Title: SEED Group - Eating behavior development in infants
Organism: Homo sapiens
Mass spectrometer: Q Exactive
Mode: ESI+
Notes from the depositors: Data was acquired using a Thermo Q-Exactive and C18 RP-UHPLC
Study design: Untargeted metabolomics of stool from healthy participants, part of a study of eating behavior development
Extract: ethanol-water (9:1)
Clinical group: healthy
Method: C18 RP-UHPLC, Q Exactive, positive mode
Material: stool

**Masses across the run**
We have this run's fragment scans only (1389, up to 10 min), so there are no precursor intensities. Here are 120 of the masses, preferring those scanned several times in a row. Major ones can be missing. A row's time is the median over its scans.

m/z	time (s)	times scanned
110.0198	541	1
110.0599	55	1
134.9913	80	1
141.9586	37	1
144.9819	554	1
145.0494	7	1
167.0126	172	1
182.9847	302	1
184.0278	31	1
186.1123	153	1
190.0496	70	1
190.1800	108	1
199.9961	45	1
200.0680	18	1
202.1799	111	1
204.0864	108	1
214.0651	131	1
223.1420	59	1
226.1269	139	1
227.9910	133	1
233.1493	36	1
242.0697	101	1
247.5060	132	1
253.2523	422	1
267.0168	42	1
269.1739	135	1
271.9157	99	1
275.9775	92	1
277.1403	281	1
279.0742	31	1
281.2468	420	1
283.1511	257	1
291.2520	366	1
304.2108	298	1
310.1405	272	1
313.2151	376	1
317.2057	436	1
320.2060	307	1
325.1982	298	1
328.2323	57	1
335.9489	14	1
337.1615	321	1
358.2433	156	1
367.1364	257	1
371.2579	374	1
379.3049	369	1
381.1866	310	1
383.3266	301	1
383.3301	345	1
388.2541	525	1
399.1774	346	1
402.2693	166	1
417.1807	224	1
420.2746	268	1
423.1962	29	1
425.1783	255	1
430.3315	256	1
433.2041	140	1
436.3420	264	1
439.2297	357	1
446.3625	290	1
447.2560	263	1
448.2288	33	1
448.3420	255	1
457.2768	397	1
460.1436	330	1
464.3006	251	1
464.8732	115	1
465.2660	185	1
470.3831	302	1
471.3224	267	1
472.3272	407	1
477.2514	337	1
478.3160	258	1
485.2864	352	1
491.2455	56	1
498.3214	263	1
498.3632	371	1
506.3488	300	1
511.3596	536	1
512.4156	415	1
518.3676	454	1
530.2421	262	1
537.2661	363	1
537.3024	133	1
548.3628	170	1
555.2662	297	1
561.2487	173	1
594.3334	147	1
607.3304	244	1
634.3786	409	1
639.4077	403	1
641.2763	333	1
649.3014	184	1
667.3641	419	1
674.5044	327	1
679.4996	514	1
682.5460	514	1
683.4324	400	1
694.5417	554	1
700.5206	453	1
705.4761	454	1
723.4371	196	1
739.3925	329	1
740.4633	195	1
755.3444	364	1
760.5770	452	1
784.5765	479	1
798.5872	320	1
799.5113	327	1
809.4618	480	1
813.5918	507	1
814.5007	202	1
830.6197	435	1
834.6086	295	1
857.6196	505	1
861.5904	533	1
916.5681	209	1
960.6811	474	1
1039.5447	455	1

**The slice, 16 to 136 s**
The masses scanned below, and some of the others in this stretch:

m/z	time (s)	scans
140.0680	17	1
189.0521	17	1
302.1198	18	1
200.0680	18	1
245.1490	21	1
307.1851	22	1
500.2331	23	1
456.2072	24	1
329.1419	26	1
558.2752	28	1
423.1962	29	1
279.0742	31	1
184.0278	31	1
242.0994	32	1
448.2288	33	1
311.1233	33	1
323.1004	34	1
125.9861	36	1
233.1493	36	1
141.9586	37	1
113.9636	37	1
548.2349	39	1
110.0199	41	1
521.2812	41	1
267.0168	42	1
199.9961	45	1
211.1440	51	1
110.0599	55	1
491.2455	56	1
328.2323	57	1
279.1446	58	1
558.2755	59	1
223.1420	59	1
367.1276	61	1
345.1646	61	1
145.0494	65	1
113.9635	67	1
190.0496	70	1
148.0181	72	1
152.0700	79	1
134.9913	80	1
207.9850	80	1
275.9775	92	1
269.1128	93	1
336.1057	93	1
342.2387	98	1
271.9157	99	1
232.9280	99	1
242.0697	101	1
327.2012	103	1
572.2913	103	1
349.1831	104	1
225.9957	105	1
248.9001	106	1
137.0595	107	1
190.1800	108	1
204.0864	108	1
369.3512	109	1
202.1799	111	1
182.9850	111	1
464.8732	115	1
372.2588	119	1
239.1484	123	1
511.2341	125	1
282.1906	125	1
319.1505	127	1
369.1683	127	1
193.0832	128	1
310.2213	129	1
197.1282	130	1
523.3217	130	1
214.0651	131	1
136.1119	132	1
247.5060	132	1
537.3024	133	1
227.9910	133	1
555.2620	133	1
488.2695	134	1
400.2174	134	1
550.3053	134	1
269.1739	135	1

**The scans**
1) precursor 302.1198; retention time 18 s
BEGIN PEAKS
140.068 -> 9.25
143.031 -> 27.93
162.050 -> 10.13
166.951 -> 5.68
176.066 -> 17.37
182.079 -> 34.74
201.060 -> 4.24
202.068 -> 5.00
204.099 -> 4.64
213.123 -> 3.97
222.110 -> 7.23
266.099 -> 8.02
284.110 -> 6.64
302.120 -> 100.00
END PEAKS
C11H21NNaO7+; most likely C11H21NO7 as [M+Na]+. No structure assigned.
Candidates for C11H21NO7 [M+Na]+, with the chance of each: CC(C)C(NC(C=O)C(O)C(O)C(O)CO)C(=O)O, p=0.12; N-(1-deoxy-fructopyranos-1-yl)-valine betaine, CC(C)C(NCC1(O)OCC(O)C(O)C1O)C(=O)O, p=0.05; something else, p=0.83
Peak formulas, by exact mass: 302.120 precursor; 284.110 C11H19NNaO6+ (loss of H2O); 222.110 C10H17NNaO3+ (loss of CH4O4); 202.068 C6H13NNaO5+ (loss of C5H8O2); 182.079 C7H13NNaO3+ (loss of C4H8O4); 143.031 C4H8NaO4+ (loss of C7H13NO3); 140.068 C5H11NNaO2+ (loss of C6H10O5)

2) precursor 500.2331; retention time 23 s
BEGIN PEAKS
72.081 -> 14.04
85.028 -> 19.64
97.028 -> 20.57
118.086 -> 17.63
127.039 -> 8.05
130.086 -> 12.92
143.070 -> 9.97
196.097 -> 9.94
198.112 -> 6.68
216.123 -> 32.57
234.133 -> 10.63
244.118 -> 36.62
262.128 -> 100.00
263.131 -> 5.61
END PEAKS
Composition C20H38NO13+; not identified further.
Peak formulas, by exact mass: 262.128 C11H20NO6+; 244.118 C11H18NO5+; 234.133 C10H20NO5+; 216.123 C10H18NO4+; 198.112 C10H16NO3+; 196.097 C10H14NO3+; 143.070 C7H11O3+; 130.086 C6H12NO2+; 127.039 C6H7O3+; 118.086 C5H12NO2+; 97.028 C5H5O2+; 85.028 C4H5O2+; 72.081 C4H10N+

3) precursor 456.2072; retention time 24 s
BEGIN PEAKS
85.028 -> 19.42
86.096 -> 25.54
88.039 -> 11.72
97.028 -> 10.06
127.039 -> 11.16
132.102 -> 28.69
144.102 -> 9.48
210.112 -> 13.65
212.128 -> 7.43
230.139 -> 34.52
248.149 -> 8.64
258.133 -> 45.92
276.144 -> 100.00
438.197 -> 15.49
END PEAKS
Composition C18H34NO12+; not identified further.
Peak formulas, by exact mass: 438.197 C18H32NO11+ (loss of H2O); 276.144 C12H22NO6+ (loss of C6H12O6); 258.133 C12H20NO5+ (loss of C6H14O7); 248.149 C11H22NO5+; 230.139 C11H20NO4+; 212.128 C11H18NO3+; 210.112 C11H16NO3+; 144.102 C7H14NO2+; 132.102 C6H14NO2+; 127.039 C6H7O3+; 97.028 C5H5O2+; 88.039 C3H6NO2+; 86.096 C5H12N+; 85.028 C4H5O2+

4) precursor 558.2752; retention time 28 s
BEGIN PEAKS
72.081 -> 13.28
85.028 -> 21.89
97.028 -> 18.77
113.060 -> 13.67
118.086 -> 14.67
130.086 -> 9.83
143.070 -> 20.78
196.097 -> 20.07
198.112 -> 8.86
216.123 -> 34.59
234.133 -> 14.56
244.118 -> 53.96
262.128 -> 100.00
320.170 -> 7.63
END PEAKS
Composition C23H44NO14+; not identified further.
Peak formulas, by exact mass: 320.170 C14H26NO7+; 262.128 C11H20NO6+; 244.118 C11H18NO5+; 234.133 C10H20NO5+; 216.123 C10H18NO4+; 198.112 C10H16NO3+; 196.097 C10H14NO3+; 143.070 C7H11O3+; 130.086 C6H12NO2+; 118.086 C5H12NO2+; 113.060 C6H9O2+; 97.028 C5H5O2+; 85.028 C4H5O2+; 72.081 C4H10N+

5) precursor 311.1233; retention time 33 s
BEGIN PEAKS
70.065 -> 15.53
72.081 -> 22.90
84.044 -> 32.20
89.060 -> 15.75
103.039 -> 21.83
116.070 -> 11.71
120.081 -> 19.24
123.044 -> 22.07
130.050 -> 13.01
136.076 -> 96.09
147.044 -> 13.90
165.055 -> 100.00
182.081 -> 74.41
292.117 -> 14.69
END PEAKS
Level 3: C14H18N2O6 | [M+H]+ | Glutamyltyrosine or isomer | NC(CCC(O)=NC(Cc1ccc(O)cc1)C(=O)O)C(=O)O Could also be alpha-Glutamyl-Tyrosine (NC(CCC(=O)O)C(=O)NC(Cc1ccc(O)cc1)C(=O)O). Belongs to Organic acids and derivatives / Carboxylic acids and derivatives.
Peak formulas, by exact mass: 182.081 C9H12NO3+ (loss of C5H7NO3); 165.055 C9H9O3+ (loss of C5H10N2O3); 147.044 C9H7O2+ (loss of C5H12N2O4); 136.076 C8H10NO+ (loss of C6H9NO5); 130.050 C5H8NO3+ (loss of C9H11NO3); 123.044 C7H7O2+ (loss of C7H12N2O4); 84.044 C4H6NO+

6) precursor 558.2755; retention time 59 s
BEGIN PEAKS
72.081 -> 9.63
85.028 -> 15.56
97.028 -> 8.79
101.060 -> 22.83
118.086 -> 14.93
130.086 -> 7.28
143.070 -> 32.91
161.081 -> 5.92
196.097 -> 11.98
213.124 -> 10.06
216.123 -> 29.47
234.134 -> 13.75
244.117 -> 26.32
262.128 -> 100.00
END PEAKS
Composition C23H44NO14+; not identified further.
Peak formulas, by exact mass: 262.128 C11H20NO6+; 244.117 C11H18NO5+; 234.134 C10H20NO5+; 216.123 C10H18NO4+; 196.097 C10H14NO3+; 161.081 C7H13O4+; 143.070 C7H11O3+; 130.086 C6H12NO2+; 118.086 C5H12NO2+; 101.060 C5H9O2+; 97.028 C5H5O2+; 85.028 C4H5O2+; 72.081 C4H10N+

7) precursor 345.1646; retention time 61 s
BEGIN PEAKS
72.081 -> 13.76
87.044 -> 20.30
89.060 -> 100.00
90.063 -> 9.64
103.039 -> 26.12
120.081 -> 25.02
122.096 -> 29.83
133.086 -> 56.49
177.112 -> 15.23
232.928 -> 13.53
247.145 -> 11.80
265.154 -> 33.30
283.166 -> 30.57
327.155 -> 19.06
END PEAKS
Tentative composition C15H25N2O7+.
Peak formulas, by exact mass: 327.155 C15H23N2O6+ (loss of H2O); 265.154 C14H21N2O3+ (loss of CH4O4); 247.145 C14H19N2O2+; 177.112 C8H17O4+ (loss of C7H8N2O3); 122.096 C8H12N+; 120.081 C8H10N+; 103.039 C4H7O3+; 89.060 C4H9O2+; 87.044 C4H7O2+; 72.081 C4H10N+

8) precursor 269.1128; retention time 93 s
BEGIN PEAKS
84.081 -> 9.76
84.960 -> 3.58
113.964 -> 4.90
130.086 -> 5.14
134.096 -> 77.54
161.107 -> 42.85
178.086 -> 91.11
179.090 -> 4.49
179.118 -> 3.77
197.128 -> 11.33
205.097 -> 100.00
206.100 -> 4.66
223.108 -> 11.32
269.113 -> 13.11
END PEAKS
C12H17N2O5+; most likely C12H16N2O5 as [M+H]+. No structure assigned.
Candidates for C12H16N2O5 [M+H]+, with the chance of each: NC(CCCCn1c(C=O)ccc1C(=O)O)C(=O)O (in silico), p=0.18; something else, p=0.82
Peak formulas, by exact mass: 269.113 precursor; 223.108 C11H15N2O3+ (loss of CH2O2); 205.097 C11H13N2O2+ (loss of CH2O2 + H2O); 197.128 C10H17N2O2+ (loss of C2O3); 178.086 C10H12NO2+ (loss of C2H5NO3); 161.107 C10H13N2+ (loss of C2H4O5); 134.096 C9H12N+ (loss of C3H5NO5); 130.086 C6H12NO2+ (loss of C6H5NO3); 84.081 C5H10N+ (loss of C7H7NO5)

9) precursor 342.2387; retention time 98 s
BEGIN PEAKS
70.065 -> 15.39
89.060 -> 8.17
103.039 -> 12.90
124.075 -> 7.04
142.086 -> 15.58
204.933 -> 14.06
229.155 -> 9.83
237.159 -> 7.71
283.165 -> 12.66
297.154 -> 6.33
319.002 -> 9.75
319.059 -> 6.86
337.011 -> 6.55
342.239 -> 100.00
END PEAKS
Tentative composition C17H32N3O4+. The call may need more than this one scan.
Peak formulas, by exact mass: 342.239 precursor; 283.165 C14H23N2O4+ (loss of C3H9N); 237.159 C13H21N2O2+ (loss of C4H11NO2); 229.155 C11H21N2O3+ (loss of C6H11NO); 142.086 C7H12NO2+; 124.075 C7H10NO+; 103.039 C4H7O3+; 70.065 C4H8N+

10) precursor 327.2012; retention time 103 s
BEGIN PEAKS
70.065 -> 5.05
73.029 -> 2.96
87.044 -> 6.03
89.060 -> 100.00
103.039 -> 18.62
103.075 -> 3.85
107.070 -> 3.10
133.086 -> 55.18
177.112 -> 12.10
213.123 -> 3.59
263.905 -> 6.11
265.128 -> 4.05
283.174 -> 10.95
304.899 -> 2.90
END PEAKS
[M+H]+ of C14H30O8: heptaethylene glycol, OCCOCCOCCOCCOCCOCCOCCO. Class: Organooxygen compounds.
Candidates for C14H30O8 [M+H]+, with the chance of each: heptaethylene glycol, OCCOCCOCCOCCOCCOCCOCCO, p=0.96; something else, p=0.04
Peak formulas, by exact mass: 283.174 C12H27O7+ (loss of C2H4O); 265.128 C11H21O7+; 177.112 C8H17O4+ (loss of C6H14O4); 103.039 C4H7O3+; 89.060 C4H9O2+; 87.044 C4H7O2+

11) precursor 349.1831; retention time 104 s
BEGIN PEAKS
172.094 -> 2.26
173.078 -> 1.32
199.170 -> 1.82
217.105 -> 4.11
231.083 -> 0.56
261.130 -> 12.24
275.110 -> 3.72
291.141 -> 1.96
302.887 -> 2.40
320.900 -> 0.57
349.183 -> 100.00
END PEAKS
Comes out with scan 10, and together they fit one molecule, C14H30O8, as [M+H]+ there and [M+Na]+ here. That would make the ion C14H30NaO8+.
Peak formulas, by exact mass: 349.183 precursor; 291.141 C11H24NaO7+ (loss of C3H6O); 275.110 C10H20NaO7+ (loss of C4H10O); 261.130 C10H22NaO6+ (loss of C4H8O2); 231.083 C8H16NaO6+ (loss of C6H14O2); 217.105 C8H18NaO5+ (loss of C6H12O3); 199.170 C12H23O2+; 173.078 C6H14NaO4+ (loss of C8H16O4)

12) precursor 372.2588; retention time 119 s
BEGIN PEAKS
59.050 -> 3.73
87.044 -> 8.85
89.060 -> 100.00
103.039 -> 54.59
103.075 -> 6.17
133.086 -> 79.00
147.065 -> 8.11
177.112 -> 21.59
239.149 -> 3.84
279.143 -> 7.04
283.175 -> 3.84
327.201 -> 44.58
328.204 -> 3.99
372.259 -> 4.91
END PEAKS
C16H38NO8+; most likely C16H34O8 as [M+NH4]+. No structure assigned.
Candidates for C16H34O8 [M+NH4]+, with the chance of each: CCOCCOCCOCCOCCOCCOCCOCCO, p=0.13; something else, p=0.87
Peak formulas, by exact mass: 372.259 precursor; 327.201 C14H31O8+ (loss of C2H7N); 177.112 C8H17O4+; 147.065 C6H11O4+; 103.075 C5H11O2+; 103.039 C4H7O3+; 89.060 C4H9O2+; 87.044 C4H7O2+

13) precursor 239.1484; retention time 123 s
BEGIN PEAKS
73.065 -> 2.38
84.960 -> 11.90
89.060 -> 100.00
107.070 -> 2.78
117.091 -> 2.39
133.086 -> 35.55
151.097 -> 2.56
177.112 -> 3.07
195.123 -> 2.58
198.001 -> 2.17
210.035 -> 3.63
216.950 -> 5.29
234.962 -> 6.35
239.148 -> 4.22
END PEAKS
Likely pentaethylene glycol, OCCOCCOCCOCCOCCO (C10H22O6, [M+H]+). Class: Organooxygen compounds.
Candidates for C10H22O6 [M+H]+, with the chance of each: pentaethylene glycol, OCCOCCOCCOCCOCCO, p=0.86; something else, p=0.14
Peak formulas, by exact mass: 239.148 precursor; 89.060 C4H9O2+ (loss of C6H14O4)

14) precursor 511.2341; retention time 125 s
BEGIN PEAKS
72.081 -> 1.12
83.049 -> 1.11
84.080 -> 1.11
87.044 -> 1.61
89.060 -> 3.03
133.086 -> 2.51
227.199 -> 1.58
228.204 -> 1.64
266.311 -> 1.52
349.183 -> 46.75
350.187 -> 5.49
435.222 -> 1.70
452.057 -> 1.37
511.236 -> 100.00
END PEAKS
Tentative composition C20H40NaO13+. Another ion of the same compound would help confirm this.
Peak formulas, by exact mass: 511.236 precursor; 349.183 C14H30NaO8+ (loss of C6H10O5); 89.060 C4H9O2+

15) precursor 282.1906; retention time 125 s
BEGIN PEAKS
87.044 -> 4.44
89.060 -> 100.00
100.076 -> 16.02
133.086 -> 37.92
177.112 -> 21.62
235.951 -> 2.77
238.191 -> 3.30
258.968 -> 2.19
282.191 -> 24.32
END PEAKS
Likely 18-Crown-6, C1COCCOCCOCCOCCOCCO1 (C12H24O6, [M+NH4]+). Class: Organooxygen compounds.
Candidates for C12H24O6 [M+NH4]+, with the chance of each: 18-Crown-6, C1COCCOCCOCCOCCOCCO1, p=0.78; something else, p=0.22
Peak formulas, by exact mass: 282.191 precursor; 177.112 C8H17O4+ (loss of C4H11NO2); 89.060 C4H9O2+ (loss of C8H19NO4); 87.044 C4H7O2+

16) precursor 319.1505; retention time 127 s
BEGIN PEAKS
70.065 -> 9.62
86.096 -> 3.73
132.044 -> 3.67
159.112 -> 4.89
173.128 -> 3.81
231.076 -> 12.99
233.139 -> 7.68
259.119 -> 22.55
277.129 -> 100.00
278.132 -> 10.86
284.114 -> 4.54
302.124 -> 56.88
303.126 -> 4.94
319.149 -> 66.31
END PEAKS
Tentative composition C14H19N6O3+.
Peak formulas, by exact mass: 319.149 precursor; 302.124 C14H16N5O3+ (loss of NH3); 284.114 C14H14N5O2+ (loss of H2O + NH3); 277.129 C13H17N4O3+ (loss of CH2N2); 259.119 C13H15N4O2+ (loss of CH4N2O); 233.139 C12H17N4O+ (loss of C2H2N2O2); 231.076 C12H11N2O3+ (loss of C2H8N4); 159.112 C7H15N2O2+ (loss of C7H4N4O); 70.065 C4H8N+

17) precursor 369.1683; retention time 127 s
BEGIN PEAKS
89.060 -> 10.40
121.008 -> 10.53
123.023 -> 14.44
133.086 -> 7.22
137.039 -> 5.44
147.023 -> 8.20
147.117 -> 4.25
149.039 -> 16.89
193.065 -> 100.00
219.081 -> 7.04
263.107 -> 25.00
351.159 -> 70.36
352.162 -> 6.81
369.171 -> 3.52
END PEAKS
Formula candidates: C22H25O5+, score 0.81; C14H29N2O7S+, score 0.15. Under C22H25O5+: fragment formulas: 351.159 C22H23O4+, 263.107 C18H15O2+, 219.081 C16H11O+, 193.065 C14H9O+, 147.117 C11H15+. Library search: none.

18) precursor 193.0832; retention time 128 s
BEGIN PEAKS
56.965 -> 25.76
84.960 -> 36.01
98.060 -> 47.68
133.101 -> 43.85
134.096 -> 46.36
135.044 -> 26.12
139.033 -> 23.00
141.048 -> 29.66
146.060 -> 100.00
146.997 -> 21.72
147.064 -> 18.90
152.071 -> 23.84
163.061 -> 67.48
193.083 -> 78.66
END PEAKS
Fragments with one fitting formula: 152.071 C8H10NO2+, 98.060 C5H8NO+. No confident formula. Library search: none.

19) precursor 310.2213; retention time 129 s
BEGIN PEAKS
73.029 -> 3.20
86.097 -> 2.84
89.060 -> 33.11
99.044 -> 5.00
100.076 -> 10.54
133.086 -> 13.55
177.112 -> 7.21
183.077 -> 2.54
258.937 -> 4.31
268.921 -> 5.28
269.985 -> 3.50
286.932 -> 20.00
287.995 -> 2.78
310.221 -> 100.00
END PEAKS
Tentative composition C14H32NO6+. A better scan would help confirm this.
Peak formulas, by exact mass: 310.221 precursor; 177.112 C8H17O4+ (loss of C6H15NO2); 100.076 C5H10NO+; 99.044 C5H7O2+; 89.060 C4H9O2+; 86.097 C5H12N+; 73.029 C3H5O2+

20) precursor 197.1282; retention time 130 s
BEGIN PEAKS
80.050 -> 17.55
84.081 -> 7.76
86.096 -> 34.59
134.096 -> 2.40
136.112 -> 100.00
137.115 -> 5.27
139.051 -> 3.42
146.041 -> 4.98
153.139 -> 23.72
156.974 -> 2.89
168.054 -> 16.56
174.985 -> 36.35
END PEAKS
Tentative composition C10H17N2O2+.
Peak formulas, by exact mass: 153.139 C9H17N2+ (loss of CO2); 136.112 C9H14N+ (loss of CH3NO2); 86.096 C5H12N+ (loss of C5H5NO2); 84.081 C5H10N+ (loss of C5H7NO2); 80.050 C5H6N+ (loss of C5H11NO2)

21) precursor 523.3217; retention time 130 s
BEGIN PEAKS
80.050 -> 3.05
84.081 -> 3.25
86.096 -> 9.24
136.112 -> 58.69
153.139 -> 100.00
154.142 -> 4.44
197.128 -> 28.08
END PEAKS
Formula candidates: C24H47N2O10+, score 0.73. Under C24H47N2O10+: peaks explained: 197.128 C10H17N2O2+, 153.139 C9H17N2+, 136.112 C9H14N+, 86.096 C5H12N+. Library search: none.

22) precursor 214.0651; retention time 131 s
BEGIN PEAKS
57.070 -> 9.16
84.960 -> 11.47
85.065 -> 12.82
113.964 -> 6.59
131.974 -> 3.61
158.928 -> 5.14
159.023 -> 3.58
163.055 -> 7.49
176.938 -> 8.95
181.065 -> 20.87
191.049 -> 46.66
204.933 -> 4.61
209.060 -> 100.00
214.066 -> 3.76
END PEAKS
Likely calcium adduct ion: CaC10H12N3+.

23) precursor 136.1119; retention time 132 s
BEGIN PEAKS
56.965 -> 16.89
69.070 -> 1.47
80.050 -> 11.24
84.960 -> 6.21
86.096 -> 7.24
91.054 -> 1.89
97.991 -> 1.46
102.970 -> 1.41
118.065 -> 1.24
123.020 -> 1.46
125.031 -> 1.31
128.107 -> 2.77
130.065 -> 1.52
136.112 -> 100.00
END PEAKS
Tentative composition C9H14N+. May be an in-source fragment.

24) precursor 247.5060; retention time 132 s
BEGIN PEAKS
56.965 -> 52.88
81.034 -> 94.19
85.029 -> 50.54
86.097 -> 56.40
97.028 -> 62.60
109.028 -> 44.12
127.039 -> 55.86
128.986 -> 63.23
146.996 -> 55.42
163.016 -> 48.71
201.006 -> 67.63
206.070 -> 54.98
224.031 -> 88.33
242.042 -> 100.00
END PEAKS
No confident formula. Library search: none.

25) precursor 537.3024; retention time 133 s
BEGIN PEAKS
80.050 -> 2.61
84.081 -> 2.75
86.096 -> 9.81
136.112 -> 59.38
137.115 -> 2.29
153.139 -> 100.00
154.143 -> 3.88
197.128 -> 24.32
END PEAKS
Fragments with one fitting formula: 153.139 C9H17N2+, 136.112 C9H14N+, 86.096 C5H12N+. Formula candidates: C25H41N6O7+, score 0.47. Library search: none.

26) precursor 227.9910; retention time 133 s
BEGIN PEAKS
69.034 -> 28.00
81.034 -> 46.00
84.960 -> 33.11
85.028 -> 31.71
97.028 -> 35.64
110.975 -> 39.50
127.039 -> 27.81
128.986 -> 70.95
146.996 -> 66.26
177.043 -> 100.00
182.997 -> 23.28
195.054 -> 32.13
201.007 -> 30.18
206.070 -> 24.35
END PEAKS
No confident formula. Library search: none.

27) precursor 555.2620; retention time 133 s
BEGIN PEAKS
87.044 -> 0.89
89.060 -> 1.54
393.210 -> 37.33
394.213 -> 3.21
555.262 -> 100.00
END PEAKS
C22H44NaO14+; most likely C22H44O14 as [M+Na]+. No structure assigned.
Candidates for C22H44O14 [M+Na]+, with the chance of each: OCCOCCOCCOCCOCCOCCOCCOCCOC1OC(CO)C(O)C(O)C1O (in silico), p=0.18; something else, p=0.82
Peak formulas, by exact mass: 555.262 precursor; 393.210 C16H34NaO9+ (loss of C6H10O5); 89.060 C4H9O2+

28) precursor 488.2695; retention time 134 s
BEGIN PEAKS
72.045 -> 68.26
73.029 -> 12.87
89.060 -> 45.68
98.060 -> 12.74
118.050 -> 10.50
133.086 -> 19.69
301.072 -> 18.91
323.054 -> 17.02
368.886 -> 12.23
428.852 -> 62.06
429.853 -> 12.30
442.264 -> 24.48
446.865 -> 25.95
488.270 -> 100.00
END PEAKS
Neutral losses: CH2O2 to 442.264. Fragments with one fitting formula: 118.050 C4H8NO3+, 98.060 C5H8NO+, 89.060 C4H9O2+, 73.029 C3H5O2+, 72.045 C3H6NO+. Possible markers: 89.060 (polyethylene glycol unit). No confident formula. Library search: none.

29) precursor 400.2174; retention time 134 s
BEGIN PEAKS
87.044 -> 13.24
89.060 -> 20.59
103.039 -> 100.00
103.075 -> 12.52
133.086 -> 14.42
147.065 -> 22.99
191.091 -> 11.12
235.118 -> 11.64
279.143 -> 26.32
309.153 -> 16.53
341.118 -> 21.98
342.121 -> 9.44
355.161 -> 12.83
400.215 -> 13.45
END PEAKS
C16H34NO10+; most likely C16H30O10 as [M+NH4]+. No structure assigned.
Candidates for C16H30O10 [M+NH4]+, with the chance of each: COC(=O)CCOCCOCCOCCOCCOCCOCC(=O)O, p=0.14; CCOC(=O)COCCOCCOCCOCCOCCOCC(=O)O (in silico), p=0.11; something else, p=0.75
Peak formulas, by exact mass: 400.215 precursor; 355.161 C14H27O10+ (loss of C2H7N); 309.153 C13H25O8+ (loss of C3H9NO2); 279.143 C12H23O7+ (loss of C4H11NO3); 235.118 C10H19O6+ (loss of C6H15NO4); 191.091 C8H15O5+; 147.065 C6H11O4+; 103.075 C5H11O2+; 103.039 C4H7O3+; 89.060 C4H9O2+; 87.044 C4H7O2+

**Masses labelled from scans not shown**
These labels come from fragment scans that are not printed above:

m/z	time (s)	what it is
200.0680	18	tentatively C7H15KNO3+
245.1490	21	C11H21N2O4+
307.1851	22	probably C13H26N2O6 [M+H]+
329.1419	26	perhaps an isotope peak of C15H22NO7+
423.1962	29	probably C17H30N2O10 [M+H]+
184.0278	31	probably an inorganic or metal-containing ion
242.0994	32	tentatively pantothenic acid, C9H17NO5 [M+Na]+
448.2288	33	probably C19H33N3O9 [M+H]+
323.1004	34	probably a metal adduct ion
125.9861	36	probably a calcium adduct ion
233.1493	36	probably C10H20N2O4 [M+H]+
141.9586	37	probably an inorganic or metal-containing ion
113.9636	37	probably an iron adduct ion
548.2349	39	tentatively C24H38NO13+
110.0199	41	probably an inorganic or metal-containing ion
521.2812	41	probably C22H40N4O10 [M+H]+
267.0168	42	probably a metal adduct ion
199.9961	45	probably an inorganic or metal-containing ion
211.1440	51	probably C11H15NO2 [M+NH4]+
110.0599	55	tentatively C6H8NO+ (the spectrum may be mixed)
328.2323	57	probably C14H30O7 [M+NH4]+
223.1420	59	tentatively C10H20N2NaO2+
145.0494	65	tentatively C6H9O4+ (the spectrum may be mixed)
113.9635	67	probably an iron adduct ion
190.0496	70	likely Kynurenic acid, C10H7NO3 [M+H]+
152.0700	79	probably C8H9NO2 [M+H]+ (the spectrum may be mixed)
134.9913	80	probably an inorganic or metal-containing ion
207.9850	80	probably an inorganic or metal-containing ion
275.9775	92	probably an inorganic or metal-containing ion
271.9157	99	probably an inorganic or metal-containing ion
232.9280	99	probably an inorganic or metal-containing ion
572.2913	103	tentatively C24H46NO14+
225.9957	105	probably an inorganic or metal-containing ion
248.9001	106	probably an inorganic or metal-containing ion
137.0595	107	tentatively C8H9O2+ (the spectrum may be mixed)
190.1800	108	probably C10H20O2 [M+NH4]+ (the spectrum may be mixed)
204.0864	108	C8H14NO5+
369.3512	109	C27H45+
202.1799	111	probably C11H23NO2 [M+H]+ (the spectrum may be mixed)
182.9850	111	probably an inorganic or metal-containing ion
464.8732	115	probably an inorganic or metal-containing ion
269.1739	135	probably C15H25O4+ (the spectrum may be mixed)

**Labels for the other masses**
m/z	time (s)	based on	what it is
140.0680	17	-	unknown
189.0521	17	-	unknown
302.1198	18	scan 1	probably C11H21NO7 [M+Na]+
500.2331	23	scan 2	C20H38NO13+
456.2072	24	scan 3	C18H34NO12+
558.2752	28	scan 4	C23H44NO14+
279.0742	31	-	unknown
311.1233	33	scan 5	tentatively Glutamyltyrosine or an isomer, C14H18N2O6 [M+H]+
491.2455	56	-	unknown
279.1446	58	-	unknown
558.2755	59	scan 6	C23H44NO14+
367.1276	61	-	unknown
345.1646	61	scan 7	tentatively C15H25N2O7+
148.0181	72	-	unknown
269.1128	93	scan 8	probably C12H16N2O5 [M+H]+
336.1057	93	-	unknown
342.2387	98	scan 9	tentatively C17H32N3O4+
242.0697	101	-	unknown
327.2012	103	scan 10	heptaethylene glycol, C14H30O8 [M+H]+, usually a lab contaminant
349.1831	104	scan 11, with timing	probably [M+Na]+ of the molecule that gives 327.2012 (heptaethylene glycol), usually a lab contaminant
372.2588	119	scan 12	probably C16H34O8 [M+NH4]+
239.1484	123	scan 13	likely pentaethylene glycol, C10H22O6 [M+H]+, usually a lab contaminant
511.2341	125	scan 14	tentatively C20H40NaO13+, in a PEG-type series, so probably a contaminant
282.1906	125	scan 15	likely 18-Crown-6, C12H24O6 [M+NH4]+, usually a lab contaminant
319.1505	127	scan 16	tentatively C14H19N6O3+
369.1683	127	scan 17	unknown
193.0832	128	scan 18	unknown
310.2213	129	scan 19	tentatively C14H32NO6+
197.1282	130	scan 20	tentatively C10H17N2O2+
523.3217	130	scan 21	unknown
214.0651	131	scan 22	probably a calcium adduct ion
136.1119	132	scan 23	tentatively C9H14N+
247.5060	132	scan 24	unknown
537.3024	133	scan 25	unknown
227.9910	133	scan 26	unknown
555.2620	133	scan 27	probably C22H44O14 [M+Na]+, in a PEG-type series, so probably a contaminant
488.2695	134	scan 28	unknown
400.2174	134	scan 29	probably C16H30O10 [M+NH4]+
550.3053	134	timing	probably [M+NH4]+ of the molecule that gives 555.2620 (C22H44O14), in a PEG-type series, so probably a contaminant

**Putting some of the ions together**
- At 103 s, 2 masses probably come from one molecule, heptaethylene glycol (C14H30O8), usually a lab contaminant: 327.2012 [M+H]+ and 349.1831 [M+Na]+.
- At 133 s, 2 masses probably come from one molecule, C22H44O14, in a PEG-type series, so probably a contaminant: 555.2620 [M+Na]+ and 550.3053 [M+NH4]+.